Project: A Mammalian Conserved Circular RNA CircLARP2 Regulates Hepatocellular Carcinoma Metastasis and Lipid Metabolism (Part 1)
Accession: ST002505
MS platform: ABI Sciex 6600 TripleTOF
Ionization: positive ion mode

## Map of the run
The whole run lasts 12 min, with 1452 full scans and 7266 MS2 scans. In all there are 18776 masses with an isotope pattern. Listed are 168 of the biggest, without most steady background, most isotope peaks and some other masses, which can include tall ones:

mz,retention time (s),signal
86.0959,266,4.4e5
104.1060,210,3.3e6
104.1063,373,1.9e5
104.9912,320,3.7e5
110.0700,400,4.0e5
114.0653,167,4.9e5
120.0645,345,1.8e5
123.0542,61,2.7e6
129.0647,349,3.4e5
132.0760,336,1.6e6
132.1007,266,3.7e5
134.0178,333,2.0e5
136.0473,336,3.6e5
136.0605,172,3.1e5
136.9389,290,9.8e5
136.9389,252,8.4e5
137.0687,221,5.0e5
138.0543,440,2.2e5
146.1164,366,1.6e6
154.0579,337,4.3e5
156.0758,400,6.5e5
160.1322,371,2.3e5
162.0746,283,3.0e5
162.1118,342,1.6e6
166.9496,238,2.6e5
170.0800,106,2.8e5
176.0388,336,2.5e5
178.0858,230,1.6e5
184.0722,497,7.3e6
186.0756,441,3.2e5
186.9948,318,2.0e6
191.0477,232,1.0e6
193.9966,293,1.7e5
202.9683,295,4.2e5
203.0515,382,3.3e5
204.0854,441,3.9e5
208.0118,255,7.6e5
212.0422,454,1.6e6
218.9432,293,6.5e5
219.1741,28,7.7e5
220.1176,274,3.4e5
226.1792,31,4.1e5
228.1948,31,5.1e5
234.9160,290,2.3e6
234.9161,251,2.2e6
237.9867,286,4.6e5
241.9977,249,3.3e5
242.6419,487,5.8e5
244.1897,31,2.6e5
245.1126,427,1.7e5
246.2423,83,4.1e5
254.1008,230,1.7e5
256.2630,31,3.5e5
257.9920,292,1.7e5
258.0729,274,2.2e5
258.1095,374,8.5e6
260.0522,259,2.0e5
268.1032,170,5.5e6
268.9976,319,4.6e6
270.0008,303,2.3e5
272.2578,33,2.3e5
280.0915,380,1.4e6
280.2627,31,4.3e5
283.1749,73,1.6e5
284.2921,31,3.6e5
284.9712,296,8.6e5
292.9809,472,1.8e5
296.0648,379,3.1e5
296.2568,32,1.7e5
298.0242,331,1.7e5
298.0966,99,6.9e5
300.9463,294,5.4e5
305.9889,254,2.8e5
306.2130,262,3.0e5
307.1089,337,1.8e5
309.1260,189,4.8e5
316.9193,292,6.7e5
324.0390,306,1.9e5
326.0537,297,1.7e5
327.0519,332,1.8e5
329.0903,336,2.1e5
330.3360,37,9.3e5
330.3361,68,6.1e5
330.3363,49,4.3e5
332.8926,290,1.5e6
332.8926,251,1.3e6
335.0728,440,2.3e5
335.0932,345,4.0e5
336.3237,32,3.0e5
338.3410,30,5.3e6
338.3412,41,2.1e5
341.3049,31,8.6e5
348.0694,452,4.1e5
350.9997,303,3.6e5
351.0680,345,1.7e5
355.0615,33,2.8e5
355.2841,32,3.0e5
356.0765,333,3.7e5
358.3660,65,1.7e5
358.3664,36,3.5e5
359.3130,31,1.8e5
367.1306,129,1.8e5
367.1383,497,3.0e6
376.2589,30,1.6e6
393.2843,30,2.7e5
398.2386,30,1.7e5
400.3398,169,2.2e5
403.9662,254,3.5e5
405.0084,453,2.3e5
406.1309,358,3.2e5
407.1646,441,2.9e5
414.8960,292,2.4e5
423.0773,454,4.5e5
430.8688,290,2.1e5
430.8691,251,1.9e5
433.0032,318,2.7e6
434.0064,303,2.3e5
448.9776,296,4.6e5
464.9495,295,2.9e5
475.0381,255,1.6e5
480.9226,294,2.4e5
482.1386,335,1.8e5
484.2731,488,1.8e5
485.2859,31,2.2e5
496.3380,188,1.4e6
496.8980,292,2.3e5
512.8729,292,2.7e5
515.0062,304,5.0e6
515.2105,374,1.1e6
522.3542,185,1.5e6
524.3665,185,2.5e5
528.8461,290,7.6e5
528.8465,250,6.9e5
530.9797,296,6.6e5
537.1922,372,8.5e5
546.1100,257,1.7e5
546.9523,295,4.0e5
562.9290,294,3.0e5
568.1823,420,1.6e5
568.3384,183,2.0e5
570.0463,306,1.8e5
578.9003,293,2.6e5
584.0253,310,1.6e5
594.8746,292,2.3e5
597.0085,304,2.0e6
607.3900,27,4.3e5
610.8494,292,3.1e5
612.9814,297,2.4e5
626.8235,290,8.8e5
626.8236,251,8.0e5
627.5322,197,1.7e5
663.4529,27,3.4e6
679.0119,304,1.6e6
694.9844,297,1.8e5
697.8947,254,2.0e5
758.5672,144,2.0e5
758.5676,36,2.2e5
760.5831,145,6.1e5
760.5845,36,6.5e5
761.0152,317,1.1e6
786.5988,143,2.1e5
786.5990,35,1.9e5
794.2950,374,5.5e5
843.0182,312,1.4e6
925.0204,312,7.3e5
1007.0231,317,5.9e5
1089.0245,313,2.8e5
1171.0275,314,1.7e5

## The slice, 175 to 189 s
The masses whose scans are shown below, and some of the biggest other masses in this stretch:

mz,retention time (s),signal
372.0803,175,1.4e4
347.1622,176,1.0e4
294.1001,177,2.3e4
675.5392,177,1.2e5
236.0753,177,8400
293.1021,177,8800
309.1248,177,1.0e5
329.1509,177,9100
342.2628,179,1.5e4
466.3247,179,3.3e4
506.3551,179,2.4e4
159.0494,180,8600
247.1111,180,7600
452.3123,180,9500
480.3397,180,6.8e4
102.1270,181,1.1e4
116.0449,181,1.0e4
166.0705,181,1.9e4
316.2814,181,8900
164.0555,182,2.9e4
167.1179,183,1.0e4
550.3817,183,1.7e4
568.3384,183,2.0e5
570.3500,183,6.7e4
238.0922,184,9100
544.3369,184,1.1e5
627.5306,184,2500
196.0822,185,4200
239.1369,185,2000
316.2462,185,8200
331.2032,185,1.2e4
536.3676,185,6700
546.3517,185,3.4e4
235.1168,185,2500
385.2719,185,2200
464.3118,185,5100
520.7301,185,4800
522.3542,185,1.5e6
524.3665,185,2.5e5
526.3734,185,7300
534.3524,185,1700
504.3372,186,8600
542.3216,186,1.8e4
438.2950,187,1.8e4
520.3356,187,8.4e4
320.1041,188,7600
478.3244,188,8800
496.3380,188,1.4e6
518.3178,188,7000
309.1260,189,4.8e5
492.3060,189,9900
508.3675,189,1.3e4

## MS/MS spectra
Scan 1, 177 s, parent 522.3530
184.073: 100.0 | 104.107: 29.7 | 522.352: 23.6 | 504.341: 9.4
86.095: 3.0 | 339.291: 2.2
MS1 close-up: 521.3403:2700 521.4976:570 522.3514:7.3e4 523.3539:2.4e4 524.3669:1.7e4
[M+H]+ of LPC 18:1, C26H52NO7P (rule-based lipid annotation).
Peak assignments:
  522.352 precursor
  504.341 C26H51NO6P+ loss of H2O
  184.073 C5H15NO4P+
  104.107 C5H14NO+

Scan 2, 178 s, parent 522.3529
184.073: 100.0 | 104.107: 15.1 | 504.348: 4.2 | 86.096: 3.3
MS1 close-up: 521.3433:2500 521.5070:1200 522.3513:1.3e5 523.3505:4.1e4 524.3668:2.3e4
Lipid: LPC 18:1 (C26H52NO7P, [M+H]+).
Peak assignments:
  504.348 C26H51NO6P+ loss of H2O
  184.073 C5H15NO4P+
  104.107 C5H14NO+

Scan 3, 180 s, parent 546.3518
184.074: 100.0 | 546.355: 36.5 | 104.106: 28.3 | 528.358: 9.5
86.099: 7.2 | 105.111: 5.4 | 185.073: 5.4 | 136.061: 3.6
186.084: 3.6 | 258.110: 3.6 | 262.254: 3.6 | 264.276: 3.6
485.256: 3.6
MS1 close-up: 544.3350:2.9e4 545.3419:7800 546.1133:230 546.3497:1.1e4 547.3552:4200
Fragments are those of a lysophosphatidylcholine. Mass fits LPC 20:3, C28H52NO7P, as [M+H]+.
Peak assignments:
  546.355 precursor
  104.106 C5H14NO+

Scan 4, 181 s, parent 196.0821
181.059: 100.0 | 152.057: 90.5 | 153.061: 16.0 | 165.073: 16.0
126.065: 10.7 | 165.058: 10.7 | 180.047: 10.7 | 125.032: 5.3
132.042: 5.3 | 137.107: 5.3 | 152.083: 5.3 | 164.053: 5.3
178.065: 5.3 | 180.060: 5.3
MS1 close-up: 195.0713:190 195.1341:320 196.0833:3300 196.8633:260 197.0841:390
Tentative composition C7H10N5O2+.
Possible structures for C7H9N5O2 [M+H]+ (probability):
  0.13 2-amino-7-(2-hydroxyethyl)-1H-purin-6-one, Nc1nc2ncn(CCO)c2c(=O)[nH]1
  0.10 2-amino-7-(methoxymethyl)-1H-purin-6-one, COCn1cnc2nc(N)[nH]c(=O)c21
  0.03 2-amino-9-(methoxymethyl)-1H-purin-6-one, COCn1cnc2c(=O)[nH]c(N)nc21
  0.74 other
Peak assignments:
  152.057 C5H6N5O+ loss of C2H4O
  126.065 C5H8N3O+ loss of C2H2N2O

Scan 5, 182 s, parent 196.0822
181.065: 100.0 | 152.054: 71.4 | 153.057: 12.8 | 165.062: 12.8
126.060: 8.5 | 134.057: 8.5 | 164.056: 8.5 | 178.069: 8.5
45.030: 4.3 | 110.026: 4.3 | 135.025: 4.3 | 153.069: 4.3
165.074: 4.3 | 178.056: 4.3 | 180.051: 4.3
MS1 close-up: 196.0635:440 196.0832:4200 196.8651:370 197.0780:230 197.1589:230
Tentative composition C7H10N5O2+. This scan alone may not settle the call. Much of the strong signal is not assigned to this ion.

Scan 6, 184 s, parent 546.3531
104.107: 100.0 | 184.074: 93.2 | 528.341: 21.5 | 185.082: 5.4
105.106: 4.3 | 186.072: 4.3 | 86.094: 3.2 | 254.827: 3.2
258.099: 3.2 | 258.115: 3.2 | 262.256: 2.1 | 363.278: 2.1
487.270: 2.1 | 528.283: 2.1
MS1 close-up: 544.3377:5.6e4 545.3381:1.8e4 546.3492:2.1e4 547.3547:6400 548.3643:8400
Lipid: LPC 20:3 (C28H52NO7P, [M+H]+).
Peak assignments:
  528.341 C28H51NO6P+ loss of H2O
  185.082 C9H13O4+
  104.107 C5H14NO+

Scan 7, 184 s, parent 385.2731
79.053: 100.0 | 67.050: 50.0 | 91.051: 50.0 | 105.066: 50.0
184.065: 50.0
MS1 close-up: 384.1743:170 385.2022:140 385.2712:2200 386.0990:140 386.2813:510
Composition C25H37O3+; not identified further. This scan alone may not settle the call. Much of the strong signal is not assigned to this ion.

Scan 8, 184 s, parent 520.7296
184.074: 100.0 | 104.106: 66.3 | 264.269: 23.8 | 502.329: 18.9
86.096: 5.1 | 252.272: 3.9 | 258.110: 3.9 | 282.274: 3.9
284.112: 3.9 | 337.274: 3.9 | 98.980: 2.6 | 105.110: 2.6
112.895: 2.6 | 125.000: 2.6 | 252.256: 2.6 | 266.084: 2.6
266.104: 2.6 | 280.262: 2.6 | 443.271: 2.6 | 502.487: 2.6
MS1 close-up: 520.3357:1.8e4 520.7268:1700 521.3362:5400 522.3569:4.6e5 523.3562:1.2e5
Small ions: 104.106 C5H14NO+, 86.096 C5H12N+. The spectrum may be mixed.

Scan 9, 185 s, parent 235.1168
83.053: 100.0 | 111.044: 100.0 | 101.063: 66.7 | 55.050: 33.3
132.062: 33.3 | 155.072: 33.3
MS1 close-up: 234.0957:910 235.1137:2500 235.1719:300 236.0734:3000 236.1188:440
Composition C10H19O6+; not identified further. This scan alone may not settle the call. Much of the strong signal is not assigned to this ion.

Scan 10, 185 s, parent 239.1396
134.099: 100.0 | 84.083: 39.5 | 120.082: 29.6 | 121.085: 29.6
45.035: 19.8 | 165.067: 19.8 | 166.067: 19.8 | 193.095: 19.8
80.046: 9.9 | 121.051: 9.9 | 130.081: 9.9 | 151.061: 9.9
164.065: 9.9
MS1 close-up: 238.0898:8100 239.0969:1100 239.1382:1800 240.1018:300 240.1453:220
Tentative composition C12H19N2O3+. This spectrum alone may not be enough to confirm it. Much of the strong signal is not assigned to this ion.

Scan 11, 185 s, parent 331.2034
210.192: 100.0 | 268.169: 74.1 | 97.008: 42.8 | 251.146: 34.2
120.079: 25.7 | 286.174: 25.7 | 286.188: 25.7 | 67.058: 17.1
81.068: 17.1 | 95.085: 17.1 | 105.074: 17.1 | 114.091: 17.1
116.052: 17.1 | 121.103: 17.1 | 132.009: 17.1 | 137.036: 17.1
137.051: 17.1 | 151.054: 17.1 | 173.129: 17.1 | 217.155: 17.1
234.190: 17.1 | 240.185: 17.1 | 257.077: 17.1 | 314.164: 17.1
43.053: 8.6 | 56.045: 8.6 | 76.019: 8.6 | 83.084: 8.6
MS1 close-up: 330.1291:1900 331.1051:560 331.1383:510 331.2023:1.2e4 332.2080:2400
Small ions: 43.053 C3H7+.

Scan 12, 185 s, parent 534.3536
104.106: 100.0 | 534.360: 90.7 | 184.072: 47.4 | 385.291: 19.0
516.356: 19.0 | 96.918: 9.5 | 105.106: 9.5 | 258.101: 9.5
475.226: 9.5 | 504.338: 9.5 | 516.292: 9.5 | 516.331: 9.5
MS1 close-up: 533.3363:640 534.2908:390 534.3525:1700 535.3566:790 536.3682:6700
lysophosphatidylcholine; LPC 19:2; C27H52NO7P; [M+H]+.
Peak assignments:
  534.360 precursor
  184.072 C5H15NO4P+
  104.106 C5H14NO+

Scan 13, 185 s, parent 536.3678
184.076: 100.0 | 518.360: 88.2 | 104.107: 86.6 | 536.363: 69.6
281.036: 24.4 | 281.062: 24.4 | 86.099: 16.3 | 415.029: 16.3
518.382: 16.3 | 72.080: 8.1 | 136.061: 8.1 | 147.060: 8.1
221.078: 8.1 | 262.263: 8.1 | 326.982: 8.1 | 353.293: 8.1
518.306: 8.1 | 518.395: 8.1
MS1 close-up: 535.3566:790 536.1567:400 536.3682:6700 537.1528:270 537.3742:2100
Candidate ion formulas, none certain: C29H50N3O6+ 0.59. If right, neutral C29H49N3O6, [M+H]+. Assuming C29H50N3O6+: peaks explained: 518.360 C29H48N3O5+, 353.293 C24H37N2+, 221.078 C7H13N2O6+, 184.076 C12H10NO+, 136.061 C4H10NO4+, 104.107 C5H14NO+, 72.080 C4H10N+. Neutral losses: H2O to 518.360.

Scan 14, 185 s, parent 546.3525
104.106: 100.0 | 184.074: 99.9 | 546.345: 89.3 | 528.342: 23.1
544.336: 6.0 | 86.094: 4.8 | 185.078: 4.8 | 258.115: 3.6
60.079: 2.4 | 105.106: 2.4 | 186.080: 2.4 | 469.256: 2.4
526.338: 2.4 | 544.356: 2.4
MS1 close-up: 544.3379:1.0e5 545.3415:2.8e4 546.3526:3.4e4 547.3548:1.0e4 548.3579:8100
Lipid: LPC 20:3 (C28H52NO7P, [M+H]+).
Peak assignments:
  528.342 C28H51NO6P+ loss of H2O
  104.106 C5H14NO+

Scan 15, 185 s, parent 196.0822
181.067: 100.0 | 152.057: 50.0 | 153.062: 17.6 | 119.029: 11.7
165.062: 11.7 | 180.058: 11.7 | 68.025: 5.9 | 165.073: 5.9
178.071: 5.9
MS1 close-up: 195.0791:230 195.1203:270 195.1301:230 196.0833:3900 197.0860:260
Tentative composition C7H10N5O2+. Much of the strong signal is not assigned to this ion.

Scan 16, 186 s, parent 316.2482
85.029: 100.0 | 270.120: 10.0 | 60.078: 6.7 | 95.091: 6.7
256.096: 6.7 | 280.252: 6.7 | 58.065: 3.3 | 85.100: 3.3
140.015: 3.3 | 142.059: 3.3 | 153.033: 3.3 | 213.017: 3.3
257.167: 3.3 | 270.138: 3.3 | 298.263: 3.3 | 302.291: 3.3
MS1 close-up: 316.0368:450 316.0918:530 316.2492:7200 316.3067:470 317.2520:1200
Composition C17H34NO4+; not identified further. Class: Fatty Acyls.
Peak assignments:
  85.029 C4H5O2+

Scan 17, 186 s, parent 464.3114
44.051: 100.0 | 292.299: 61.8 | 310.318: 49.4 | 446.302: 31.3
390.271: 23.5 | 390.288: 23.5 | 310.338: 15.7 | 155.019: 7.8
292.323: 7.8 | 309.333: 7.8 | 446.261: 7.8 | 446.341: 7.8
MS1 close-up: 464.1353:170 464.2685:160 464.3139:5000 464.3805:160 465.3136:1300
Tentatively the lipid LPE O-18:2 (C23H46NO6P, [M+H]+). This scan alone may not settle the call.
Peak assignments:
  446.302 C23H45NO5P+ loss of H2O
  292.299 C20H38N+
  44.051 C2H6N+

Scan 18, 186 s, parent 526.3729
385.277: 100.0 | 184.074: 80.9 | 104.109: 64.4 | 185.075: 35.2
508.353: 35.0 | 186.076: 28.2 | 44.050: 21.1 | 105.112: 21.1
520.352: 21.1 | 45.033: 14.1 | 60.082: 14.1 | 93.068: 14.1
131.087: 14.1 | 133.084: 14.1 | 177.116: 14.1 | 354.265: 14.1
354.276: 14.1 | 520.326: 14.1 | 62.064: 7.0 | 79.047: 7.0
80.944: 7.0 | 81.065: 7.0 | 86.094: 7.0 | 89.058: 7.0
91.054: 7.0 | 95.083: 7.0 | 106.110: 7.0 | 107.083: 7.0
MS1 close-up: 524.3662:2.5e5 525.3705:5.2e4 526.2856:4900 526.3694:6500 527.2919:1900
Small ions: 60.082 C3H10N+, 45.033 C2H5O+, 44.050 C2H6N+. The spectrum may be mixed.

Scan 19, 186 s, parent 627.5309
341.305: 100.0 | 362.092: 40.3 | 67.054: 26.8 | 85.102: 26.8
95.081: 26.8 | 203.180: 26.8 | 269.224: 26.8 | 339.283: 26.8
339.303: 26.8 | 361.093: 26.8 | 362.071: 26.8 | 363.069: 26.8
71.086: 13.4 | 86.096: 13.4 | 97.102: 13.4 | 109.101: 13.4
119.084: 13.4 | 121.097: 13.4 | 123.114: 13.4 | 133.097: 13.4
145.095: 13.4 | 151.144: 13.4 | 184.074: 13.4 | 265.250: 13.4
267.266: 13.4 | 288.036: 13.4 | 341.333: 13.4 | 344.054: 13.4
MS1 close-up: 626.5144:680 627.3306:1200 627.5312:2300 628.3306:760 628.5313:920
Small ions: 97.102 C7H13+, 86.096 C5H12N+, 85.102 C6H13+, 71.086 C5H11+.

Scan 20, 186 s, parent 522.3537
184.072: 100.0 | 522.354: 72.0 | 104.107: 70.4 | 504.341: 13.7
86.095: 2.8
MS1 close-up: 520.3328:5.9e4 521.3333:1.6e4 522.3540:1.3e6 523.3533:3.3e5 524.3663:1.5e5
Level 3: LPC 18:1 | C26H52NO7P | [M+H]+.
Peak assignments:
  522.354 precursor
  504.341 C26H51NO6P+ loss of H2O
  184.072 C5H15NO4P+
  104.107 C5H14NO+

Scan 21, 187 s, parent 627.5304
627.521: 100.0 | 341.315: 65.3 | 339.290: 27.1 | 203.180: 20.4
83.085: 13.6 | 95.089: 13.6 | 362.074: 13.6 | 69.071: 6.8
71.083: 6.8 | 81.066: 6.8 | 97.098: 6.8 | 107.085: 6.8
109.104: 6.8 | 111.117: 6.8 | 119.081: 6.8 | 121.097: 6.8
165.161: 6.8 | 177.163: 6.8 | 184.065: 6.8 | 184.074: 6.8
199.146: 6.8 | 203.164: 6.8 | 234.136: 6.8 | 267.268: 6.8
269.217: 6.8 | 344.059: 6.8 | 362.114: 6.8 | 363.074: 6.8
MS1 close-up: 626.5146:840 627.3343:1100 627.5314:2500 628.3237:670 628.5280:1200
Small ions: 111.117 C8H15+, 83.085 C6H11+, 69.071 C5H9+.

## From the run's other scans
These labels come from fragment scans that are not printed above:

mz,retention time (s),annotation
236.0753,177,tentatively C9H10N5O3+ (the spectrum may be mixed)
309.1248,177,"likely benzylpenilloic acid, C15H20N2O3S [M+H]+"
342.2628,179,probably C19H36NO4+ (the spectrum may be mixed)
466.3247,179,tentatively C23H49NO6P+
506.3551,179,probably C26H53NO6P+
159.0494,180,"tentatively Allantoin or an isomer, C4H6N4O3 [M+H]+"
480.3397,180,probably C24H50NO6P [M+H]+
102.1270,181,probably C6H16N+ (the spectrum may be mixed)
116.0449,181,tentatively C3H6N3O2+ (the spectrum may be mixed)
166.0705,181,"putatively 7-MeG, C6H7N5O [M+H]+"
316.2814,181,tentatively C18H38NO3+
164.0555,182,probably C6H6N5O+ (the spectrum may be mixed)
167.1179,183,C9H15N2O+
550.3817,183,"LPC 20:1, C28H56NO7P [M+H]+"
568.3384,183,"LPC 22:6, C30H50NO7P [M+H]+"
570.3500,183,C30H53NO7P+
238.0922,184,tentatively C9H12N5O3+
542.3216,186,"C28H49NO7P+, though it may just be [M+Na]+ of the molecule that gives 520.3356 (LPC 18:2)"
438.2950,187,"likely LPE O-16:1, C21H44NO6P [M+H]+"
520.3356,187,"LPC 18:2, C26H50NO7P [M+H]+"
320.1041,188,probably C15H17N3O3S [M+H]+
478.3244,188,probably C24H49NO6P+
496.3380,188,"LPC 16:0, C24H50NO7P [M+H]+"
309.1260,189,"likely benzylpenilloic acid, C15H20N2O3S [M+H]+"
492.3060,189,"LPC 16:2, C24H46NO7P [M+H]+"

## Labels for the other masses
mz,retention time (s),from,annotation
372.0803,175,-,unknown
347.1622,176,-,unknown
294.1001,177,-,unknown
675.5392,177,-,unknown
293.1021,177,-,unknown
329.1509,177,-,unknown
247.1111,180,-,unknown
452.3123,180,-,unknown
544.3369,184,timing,probably [M+Na]+ of the molecule that gives 522.3542 (LPC 18:1)
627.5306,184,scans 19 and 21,unknown
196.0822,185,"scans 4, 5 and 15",tentatively C7H10N5O2+
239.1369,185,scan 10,tentatively C12H19N2O3+ (the spectrum may be mixed)
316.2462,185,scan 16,C17H34NO4+
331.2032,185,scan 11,unknown
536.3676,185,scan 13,unknown
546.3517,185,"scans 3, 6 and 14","LPC 20:3, C28H52NO7P [M+H]+"
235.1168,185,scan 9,probably C10H19O6+ (the spectrum may be mixed)
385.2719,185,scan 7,probably C25H37O3+ (the spectrum may be mixed)
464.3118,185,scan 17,"tentatively LPE O-18:2, C23H46NO6P [M+H]+"
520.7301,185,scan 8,unknown
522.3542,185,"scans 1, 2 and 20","LPC 18:1, C26H52NO7P [M+H]+"
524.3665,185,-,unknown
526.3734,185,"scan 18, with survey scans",probably an isotope peak of 524.3665
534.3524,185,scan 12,"LPC 19:2, C27H52NO7P [M+H]+"
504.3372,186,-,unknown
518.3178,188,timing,probably [M+Na]+ of the molecule that gives 496.3380 (LPC 16:0)
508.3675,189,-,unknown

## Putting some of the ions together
- At 185 s, 2 masses probably come from one molecule, LPC 18:1 (C26H52NO7P): 522.3542 [M+H]+ and 544.3369 [M+Na]+.
- At 188 s, 2 masses probably come from one molecule, LPC 16:0 (C24H50NO7P): 496.3380 [M+H]+ and 518.3178 [M+Na]+.